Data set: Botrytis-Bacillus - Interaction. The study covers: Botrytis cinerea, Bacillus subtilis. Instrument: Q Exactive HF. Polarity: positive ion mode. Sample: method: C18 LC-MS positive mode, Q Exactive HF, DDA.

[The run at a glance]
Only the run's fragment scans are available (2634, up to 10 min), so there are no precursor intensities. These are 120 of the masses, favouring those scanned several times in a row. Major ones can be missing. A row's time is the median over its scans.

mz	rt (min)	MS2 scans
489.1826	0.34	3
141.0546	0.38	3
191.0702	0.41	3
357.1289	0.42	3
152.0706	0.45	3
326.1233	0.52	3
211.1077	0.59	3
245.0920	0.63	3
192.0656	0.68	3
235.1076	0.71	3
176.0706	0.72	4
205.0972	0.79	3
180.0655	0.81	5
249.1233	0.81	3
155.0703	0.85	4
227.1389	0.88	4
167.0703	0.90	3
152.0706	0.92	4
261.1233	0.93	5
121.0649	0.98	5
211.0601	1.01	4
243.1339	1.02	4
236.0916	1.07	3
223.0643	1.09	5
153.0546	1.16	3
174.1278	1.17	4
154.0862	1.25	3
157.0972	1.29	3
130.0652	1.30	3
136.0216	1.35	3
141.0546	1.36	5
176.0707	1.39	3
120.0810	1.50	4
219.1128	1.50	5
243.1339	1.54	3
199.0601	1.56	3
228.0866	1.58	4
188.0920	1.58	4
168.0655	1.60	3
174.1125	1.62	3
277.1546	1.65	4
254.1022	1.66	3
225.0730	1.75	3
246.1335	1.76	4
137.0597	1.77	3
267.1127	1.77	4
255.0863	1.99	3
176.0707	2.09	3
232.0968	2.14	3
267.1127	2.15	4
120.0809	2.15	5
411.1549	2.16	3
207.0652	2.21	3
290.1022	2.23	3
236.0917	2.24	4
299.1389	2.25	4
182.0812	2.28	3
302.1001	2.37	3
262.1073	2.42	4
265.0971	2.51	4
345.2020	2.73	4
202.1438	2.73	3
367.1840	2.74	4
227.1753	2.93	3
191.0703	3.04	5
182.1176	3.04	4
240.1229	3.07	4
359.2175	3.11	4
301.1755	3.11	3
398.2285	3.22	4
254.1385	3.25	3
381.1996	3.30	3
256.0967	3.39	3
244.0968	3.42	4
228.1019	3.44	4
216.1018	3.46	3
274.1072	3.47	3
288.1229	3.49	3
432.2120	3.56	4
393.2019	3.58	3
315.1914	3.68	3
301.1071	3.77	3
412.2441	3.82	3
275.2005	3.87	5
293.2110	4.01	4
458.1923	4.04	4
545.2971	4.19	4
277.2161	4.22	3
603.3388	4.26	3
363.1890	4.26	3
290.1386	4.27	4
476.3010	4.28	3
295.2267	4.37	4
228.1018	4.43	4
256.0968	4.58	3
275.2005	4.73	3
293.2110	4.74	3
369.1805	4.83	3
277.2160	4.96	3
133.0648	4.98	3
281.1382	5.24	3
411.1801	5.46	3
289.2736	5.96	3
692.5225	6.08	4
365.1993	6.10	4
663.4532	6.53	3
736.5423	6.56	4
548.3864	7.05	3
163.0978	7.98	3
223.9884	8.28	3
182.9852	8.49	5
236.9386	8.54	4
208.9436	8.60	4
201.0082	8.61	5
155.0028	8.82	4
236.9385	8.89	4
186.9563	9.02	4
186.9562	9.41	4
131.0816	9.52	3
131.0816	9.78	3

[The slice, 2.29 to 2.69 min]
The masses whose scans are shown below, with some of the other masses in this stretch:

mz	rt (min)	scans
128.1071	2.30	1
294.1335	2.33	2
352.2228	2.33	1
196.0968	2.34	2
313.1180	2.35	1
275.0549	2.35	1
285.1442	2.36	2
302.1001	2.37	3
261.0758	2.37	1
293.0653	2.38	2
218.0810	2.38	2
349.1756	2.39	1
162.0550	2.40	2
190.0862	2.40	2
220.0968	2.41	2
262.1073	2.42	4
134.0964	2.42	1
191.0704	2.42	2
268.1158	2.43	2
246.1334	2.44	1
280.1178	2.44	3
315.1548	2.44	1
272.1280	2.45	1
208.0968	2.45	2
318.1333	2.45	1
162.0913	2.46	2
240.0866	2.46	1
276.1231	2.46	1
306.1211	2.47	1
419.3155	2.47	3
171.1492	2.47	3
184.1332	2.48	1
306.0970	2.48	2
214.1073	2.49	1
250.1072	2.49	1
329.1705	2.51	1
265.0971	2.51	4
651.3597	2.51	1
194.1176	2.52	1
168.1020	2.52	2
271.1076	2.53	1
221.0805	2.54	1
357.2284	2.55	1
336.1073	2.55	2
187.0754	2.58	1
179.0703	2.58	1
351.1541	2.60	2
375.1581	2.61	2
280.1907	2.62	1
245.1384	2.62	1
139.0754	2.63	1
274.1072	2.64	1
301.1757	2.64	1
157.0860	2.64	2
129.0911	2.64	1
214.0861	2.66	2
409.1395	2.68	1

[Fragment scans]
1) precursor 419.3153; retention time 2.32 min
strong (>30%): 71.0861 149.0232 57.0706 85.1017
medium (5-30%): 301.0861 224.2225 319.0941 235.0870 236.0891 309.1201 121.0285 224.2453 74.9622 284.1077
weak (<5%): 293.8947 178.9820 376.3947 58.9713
Likely formula C26H42O4 ([M+H]+, ion C26H43O4+). Confidence 0.94. Likely class: Benzene and substituted derivatives.

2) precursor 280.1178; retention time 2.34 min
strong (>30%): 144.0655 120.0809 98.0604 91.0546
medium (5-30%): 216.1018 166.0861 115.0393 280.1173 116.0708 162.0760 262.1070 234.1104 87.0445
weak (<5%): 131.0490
Likely formula C14H17NO5 ([M+H]+, ion C14H18NO5+). Confidence 1.00. Likely class: Carboxylic acids and derivatives.
Candidates for C14H17NO5 [M+H]+, with the chance of each:
- 2-[(2-phenylacetyl)amino]hexanedioic acid, O=C(O)CCCC(NC(=O)Cc1ccccc1)C(=O)O: 0.17
- 5-[[(1S)-1-carboxy-2-phenylethyl]amino]-5-oxopentanoic acid, O=C(O)CCCC(=O)NC(Cc1ccccc1)C(=O)O: 0.03
- something else: 0.80

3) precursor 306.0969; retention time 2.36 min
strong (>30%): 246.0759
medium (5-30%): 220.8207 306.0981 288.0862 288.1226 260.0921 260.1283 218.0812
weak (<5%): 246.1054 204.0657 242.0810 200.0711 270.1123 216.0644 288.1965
Likely formula C15H15NO6 ([M+H]+, ion C15H16NO6+). Confidence 0.72.

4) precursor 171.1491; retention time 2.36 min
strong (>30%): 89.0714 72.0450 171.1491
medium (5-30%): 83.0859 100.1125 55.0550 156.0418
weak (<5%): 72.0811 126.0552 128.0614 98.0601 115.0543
Likely formula C9H18N2O ([M+H]+, ion C9H19N2O+). Confidence 0.88.
Candidates for C9H18N2O [M+H]+, with the chance of each:
- 3-Cyclohexyl-1,1-dimethylurea, CN(C)C(=O)NC1CCCCC1: 0.27
- something else: 0.73

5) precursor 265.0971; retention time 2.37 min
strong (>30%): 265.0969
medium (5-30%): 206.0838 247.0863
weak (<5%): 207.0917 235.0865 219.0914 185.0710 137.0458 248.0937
[M+H]+ of C16H12N2O2, probably Perlolyrine, OCc1ccc(-c2nccc3c2[nH]c2ccccc23)o1. Confidence 0.73.
Candidates for C16H12N2O2 [M+H]+, with the chance of each:
- Perlolyrine, OCc1ccc(-c2nccc3c2[nH]c2ccccc23)o1: 0.73
- something else: 0.27

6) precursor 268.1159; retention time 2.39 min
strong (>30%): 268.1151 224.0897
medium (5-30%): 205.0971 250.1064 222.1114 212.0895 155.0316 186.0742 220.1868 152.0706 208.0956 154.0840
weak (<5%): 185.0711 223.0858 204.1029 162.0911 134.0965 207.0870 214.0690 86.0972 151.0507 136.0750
Likely formula C11H19NO5 ([M+Na]+, ion C11H19NNaO5+). Confidence 0.94. Likely class: Carboxylic acids and derivatives.

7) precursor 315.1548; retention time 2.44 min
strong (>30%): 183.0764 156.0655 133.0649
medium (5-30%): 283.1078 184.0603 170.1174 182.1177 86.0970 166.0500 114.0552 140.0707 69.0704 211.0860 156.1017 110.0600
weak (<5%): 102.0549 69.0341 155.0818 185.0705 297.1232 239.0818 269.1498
Best ion formula, uncertain: C14H23N2O6+. Confidence 0.76.

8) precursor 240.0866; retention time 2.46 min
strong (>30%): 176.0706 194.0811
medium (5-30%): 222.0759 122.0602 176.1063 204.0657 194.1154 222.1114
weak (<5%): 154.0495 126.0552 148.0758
Fragment formulas: 222.0759 C11H12NO4+, 204.0657 C11H10NO3+, 194.0811 C10H12NO3+, 176.0706 C10H10NO2+, 154.0495 C7H8NO3+, 122.0602 C7H8NO+. Ion formula C11H14NO5+; adduct and structure open. Confidence 1.00.

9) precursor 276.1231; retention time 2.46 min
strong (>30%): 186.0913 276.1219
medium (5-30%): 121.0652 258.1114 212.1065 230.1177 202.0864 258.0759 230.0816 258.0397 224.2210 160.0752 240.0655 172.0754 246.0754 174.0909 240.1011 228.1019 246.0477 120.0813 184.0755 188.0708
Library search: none. Formula candidates: C15H18NO4+ 0.91. If right, neutral C15H17NO4, [M+H]+. Neutral losses: CH2O2 to 230.1177, C2H6O to 230.0816, CH2O2 + H2O to 212.1065. Fragments with one fitting formula: 121.0652 C8H9O+, 120.0813 C8H10N+.

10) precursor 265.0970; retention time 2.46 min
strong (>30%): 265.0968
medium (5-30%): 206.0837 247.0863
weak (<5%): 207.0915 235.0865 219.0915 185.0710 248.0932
[M+H]+ of C16H12N2O2, probably Perlolyrine, OCc1ccc(-c2nccc3c2[nH]c2ccccc23)o1. Confidence 0.73.
Candidates for C16H12N2O2 [M+H]+, with the chance of each:
- Perlolyrine, OCc1ccc(-c2nccc3c2[nH]c2ccccc23)o1: 0.73
- something else: 0.27

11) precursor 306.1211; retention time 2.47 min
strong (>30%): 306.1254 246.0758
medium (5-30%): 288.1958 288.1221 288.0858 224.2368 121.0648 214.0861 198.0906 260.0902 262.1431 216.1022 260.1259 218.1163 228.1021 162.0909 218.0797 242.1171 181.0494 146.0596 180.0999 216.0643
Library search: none. No confident formula. Fragments with one fitting formula: 121.0648 C8H9O+.

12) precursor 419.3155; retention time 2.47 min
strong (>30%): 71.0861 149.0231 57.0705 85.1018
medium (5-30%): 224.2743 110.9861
Likely formula C26H42O4 ([M+H]+, ion C26H43O4+). Confidence 0.98. Likely class: Benzene and substituted derivatives.

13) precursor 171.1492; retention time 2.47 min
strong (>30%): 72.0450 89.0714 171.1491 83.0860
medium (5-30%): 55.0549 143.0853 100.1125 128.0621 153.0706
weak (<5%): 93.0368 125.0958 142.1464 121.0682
Likely formula C9H18N2O ([M+H]+, ion C9H19N2O+). Confidence 0.90.
Candidates for C9H18N2O [M+H]+, with the chance of each:
- 3-Cyclohexyl-1,1-dimethylurea, CN(C)C(=O)NC1CCCCC1: 0.49
- something else: 0.51

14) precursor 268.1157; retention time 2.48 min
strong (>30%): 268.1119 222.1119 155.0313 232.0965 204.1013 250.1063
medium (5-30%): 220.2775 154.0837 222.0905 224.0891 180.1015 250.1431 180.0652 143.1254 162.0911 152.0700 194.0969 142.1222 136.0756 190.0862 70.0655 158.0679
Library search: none. No confident formula. Neutral losses: H2O to 250.1063, CH2O2 to 222.1119, CH2O2 + H2O to 204.1013. Fragments with one fitting formula: 70.0655 C4H8N+.

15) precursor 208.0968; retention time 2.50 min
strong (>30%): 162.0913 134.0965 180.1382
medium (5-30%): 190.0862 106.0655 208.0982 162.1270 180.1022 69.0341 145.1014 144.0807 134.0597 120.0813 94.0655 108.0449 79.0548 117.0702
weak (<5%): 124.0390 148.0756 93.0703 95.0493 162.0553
Ion formula C11H14NO3+; adduct and structure open. Confidence 1.00.

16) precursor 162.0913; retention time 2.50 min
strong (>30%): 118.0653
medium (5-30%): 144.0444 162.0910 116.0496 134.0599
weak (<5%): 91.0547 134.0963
Ion formula C10H12NO+; adduct and structure open. Confidence 1.00.

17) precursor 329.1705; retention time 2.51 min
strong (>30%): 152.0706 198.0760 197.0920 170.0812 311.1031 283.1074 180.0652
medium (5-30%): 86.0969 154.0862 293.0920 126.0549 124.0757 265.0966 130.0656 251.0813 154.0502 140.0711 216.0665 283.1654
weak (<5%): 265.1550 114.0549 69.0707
Likely formula C15H24N2O6 ([M+H]+, ion C15H25N2O6+). Confidence 0.89. Likely class: Carboxylic acids and derivatives.

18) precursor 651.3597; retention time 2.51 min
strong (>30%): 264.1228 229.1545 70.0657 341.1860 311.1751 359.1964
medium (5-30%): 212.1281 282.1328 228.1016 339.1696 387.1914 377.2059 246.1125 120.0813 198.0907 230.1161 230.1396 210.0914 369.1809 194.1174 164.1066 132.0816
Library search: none. No confident formula. Fragments with one fitting formula: 132.0816 C9H10N+, 120.0813 C8H10N+, 70.0657 C4H8N+. Commonly read as 70.0657 (proline immonium), though other structures fit.

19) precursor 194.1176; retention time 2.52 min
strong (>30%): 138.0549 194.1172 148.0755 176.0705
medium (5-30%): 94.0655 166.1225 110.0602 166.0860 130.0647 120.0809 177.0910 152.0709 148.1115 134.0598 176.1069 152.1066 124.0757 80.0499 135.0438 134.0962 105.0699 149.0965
Assigned product ions: 148.0755 C9H10NO+, 138.0549 C7H8NO2+, 94.0655 C6H8N+. Likely formula C11H15NO2 ([M+H]+, ion C11H16NO2+). Confidence 0.72.

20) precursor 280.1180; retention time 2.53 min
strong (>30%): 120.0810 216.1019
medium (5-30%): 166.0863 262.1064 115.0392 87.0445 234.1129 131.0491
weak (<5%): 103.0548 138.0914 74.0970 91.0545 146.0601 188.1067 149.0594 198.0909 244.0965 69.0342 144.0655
Likely formula C14H17NO5 ([M+H]+, ion C14H18NO5+). Confidence 0.97.
Candidates for C14H17NO5 [M+H]+, with the chance of each:
- 5-[[(1S)-1-carboxy-2-phenylethyl]amino]-5-oxopentanoic acid, O=C(O)CCCC(=O)NC(Cc1ccccc1)C(=O)O: 0.14
- CC(CC(=O)NC(Cc1ccccc1)C(=O)O)C(=O)O (in silico): 0.04
- CC(CC(=O)O)C(=O)NC(Cc1ccccc1)C(=O)O (in silico): 0.04
- something else: 0.78

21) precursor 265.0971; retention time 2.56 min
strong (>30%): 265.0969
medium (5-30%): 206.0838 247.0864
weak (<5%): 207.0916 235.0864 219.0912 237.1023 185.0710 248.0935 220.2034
[M+H]+ of C16H12N2O2, probably Perlolyrine, OCc1ccc(-c2nccc3c2[nH]c2ccccc23)o1. Confidence 0.73.
Candidates for C16H12N2O2 [M+H]+, with the chance of each:
- Perlolyrine, OCc1ccc(-c2nccc3c2[nH]c2ccccc23)o1: 0.73
- something else: 0.27

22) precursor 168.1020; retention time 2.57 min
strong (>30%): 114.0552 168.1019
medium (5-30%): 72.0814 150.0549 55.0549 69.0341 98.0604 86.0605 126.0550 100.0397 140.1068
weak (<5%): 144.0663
Assigned ions: 114.0552 C5H8NO2+, 72.0814 C4H10N+, 69.0341 C4H5O+, 55.0549 C4H7+. Ion formula C9H14NO2+; adduct and structure open. Confidence 0.99.
Candidates for C9H15NO3 [M+H-H2O]+, with the chance of each:
- 1-(2-hydroxybutyl)-3-methylpyrrolidine-2,5-dione, CCC(O)CN1C(=O)CC(C)C1=O: 0.13
- CC1CC(=O)N(C(C)(C)CO)C1=O: 0.03
- something else: 0.84

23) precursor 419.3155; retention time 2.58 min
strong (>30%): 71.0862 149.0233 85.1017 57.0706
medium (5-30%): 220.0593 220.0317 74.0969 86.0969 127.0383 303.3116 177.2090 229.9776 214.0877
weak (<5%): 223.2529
Likely formula C26H42O4 ([M+H]+, ion C26H43O4+). Confidence 0.95. Likely class: Benzene and substituted derivatives.

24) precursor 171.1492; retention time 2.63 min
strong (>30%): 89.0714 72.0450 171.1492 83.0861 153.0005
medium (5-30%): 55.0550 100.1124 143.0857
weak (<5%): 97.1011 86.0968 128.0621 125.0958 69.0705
Fragment formulas: 89.0714 C3H9N2O+, 83.0861 C6H11+, 72.0450 C3H6NO+. Likely formula C9H18N2O ([M+H]+, ion C9H19N2O+). Confidence 0.89.
Candidates for C9H18N2O [M+H]+, with the chance of each:
- 3-Cyclohexyl-1,1-dimethylurea, CN(C)C(=O)NC1CCCCC1: 0.48
- something else: 0.52

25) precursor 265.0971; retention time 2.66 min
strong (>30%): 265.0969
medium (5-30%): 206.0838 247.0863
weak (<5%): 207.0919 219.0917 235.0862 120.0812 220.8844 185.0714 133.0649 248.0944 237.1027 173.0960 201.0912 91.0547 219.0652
Assigned ions: 247.0863 C16H11N2O+, 219.0917 C15H11N2+, 207.0919 C14H11N2+, 185.0714 C11H9N2O+. Ion formula C16H13N2O2+; adduct and structure open. Confidence 1.00.

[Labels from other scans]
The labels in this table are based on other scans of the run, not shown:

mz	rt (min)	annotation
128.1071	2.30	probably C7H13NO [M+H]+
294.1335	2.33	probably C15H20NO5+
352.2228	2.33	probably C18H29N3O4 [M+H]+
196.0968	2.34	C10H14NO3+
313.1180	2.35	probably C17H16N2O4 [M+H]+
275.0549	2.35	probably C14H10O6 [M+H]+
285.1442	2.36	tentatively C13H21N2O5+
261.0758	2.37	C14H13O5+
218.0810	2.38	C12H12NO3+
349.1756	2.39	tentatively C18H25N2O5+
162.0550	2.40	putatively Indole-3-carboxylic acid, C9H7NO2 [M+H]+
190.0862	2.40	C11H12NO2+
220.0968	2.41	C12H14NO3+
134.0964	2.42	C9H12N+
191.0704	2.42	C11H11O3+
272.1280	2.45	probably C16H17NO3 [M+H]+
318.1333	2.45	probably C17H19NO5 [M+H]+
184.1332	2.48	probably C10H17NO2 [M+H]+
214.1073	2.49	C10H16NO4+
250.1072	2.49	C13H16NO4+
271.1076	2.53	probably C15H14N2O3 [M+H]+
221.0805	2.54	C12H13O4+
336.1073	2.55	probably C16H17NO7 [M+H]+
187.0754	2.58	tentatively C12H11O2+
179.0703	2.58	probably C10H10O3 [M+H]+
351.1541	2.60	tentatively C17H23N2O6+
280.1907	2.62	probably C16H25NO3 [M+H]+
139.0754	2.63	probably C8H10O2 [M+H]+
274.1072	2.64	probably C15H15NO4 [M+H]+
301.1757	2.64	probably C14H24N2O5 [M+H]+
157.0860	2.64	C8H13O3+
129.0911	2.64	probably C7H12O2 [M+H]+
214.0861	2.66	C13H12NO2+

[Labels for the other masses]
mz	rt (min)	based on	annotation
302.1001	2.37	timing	probably [M+Na]+ of the molecule that gives 280.1178 (C14H17NO5)
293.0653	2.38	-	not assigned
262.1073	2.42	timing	probably [M+H-H2O]+ of the molecule that gives 280.1178 (C14H17NO5)
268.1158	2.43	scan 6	probably C11H19NO5 [M+Na]+
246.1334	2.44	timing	probably [M+H]+ of the molecule that gives 268.1158 (C11H19NO5)
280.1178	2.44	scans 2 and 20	probably C14H17NO5 [M+H]+
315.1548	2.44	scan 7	tentatively C14H23N2O6+
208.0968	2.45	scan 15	C11H14NO3+
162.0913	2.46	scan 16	C10H12NO+
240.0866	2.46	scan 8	C11H14NO5+
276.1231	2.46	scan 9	not assigned
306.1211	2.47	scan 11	not assigned
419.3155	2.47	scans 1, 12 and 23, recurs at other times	probably C26H42O4 [M+H]+ (perhaps background, or a peak's tail)
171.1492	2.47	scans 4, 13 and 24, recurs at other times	probably C9H18N2O [M+H]+ (perhaps background, or a peak's tail)
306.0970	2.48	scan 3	probably C15H15NO6 [M+H]+
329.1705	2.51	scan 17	probably C15H24N2O6 [M+H]+
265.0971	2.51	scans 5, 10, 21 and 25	likely Perlolyrine, C16H12N2O2 [M+H]+
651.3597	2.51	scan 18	not assigned
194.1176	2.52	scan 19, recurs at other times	probably C11H15NO2 [M+H]+ (perhaps background, or a peak's tail)
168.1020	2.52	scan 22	C9H14NO2+
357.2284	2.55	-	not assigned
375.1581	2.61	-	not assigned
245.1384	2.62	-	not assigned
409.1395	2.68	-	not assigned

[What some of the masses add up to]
- At 2.43 min, 2 masses probably come from one molecule, C11H19NO5: 268.1158 [M+Na]+ and 246.1334 [M+H]+.
- At 2.44 min, 3 masses probably come from one molecule, C14H17NO5: 280.1178 [M+H]+, 302.1001 [M+Na]+ and 262.1073 [M+H-H2O]+.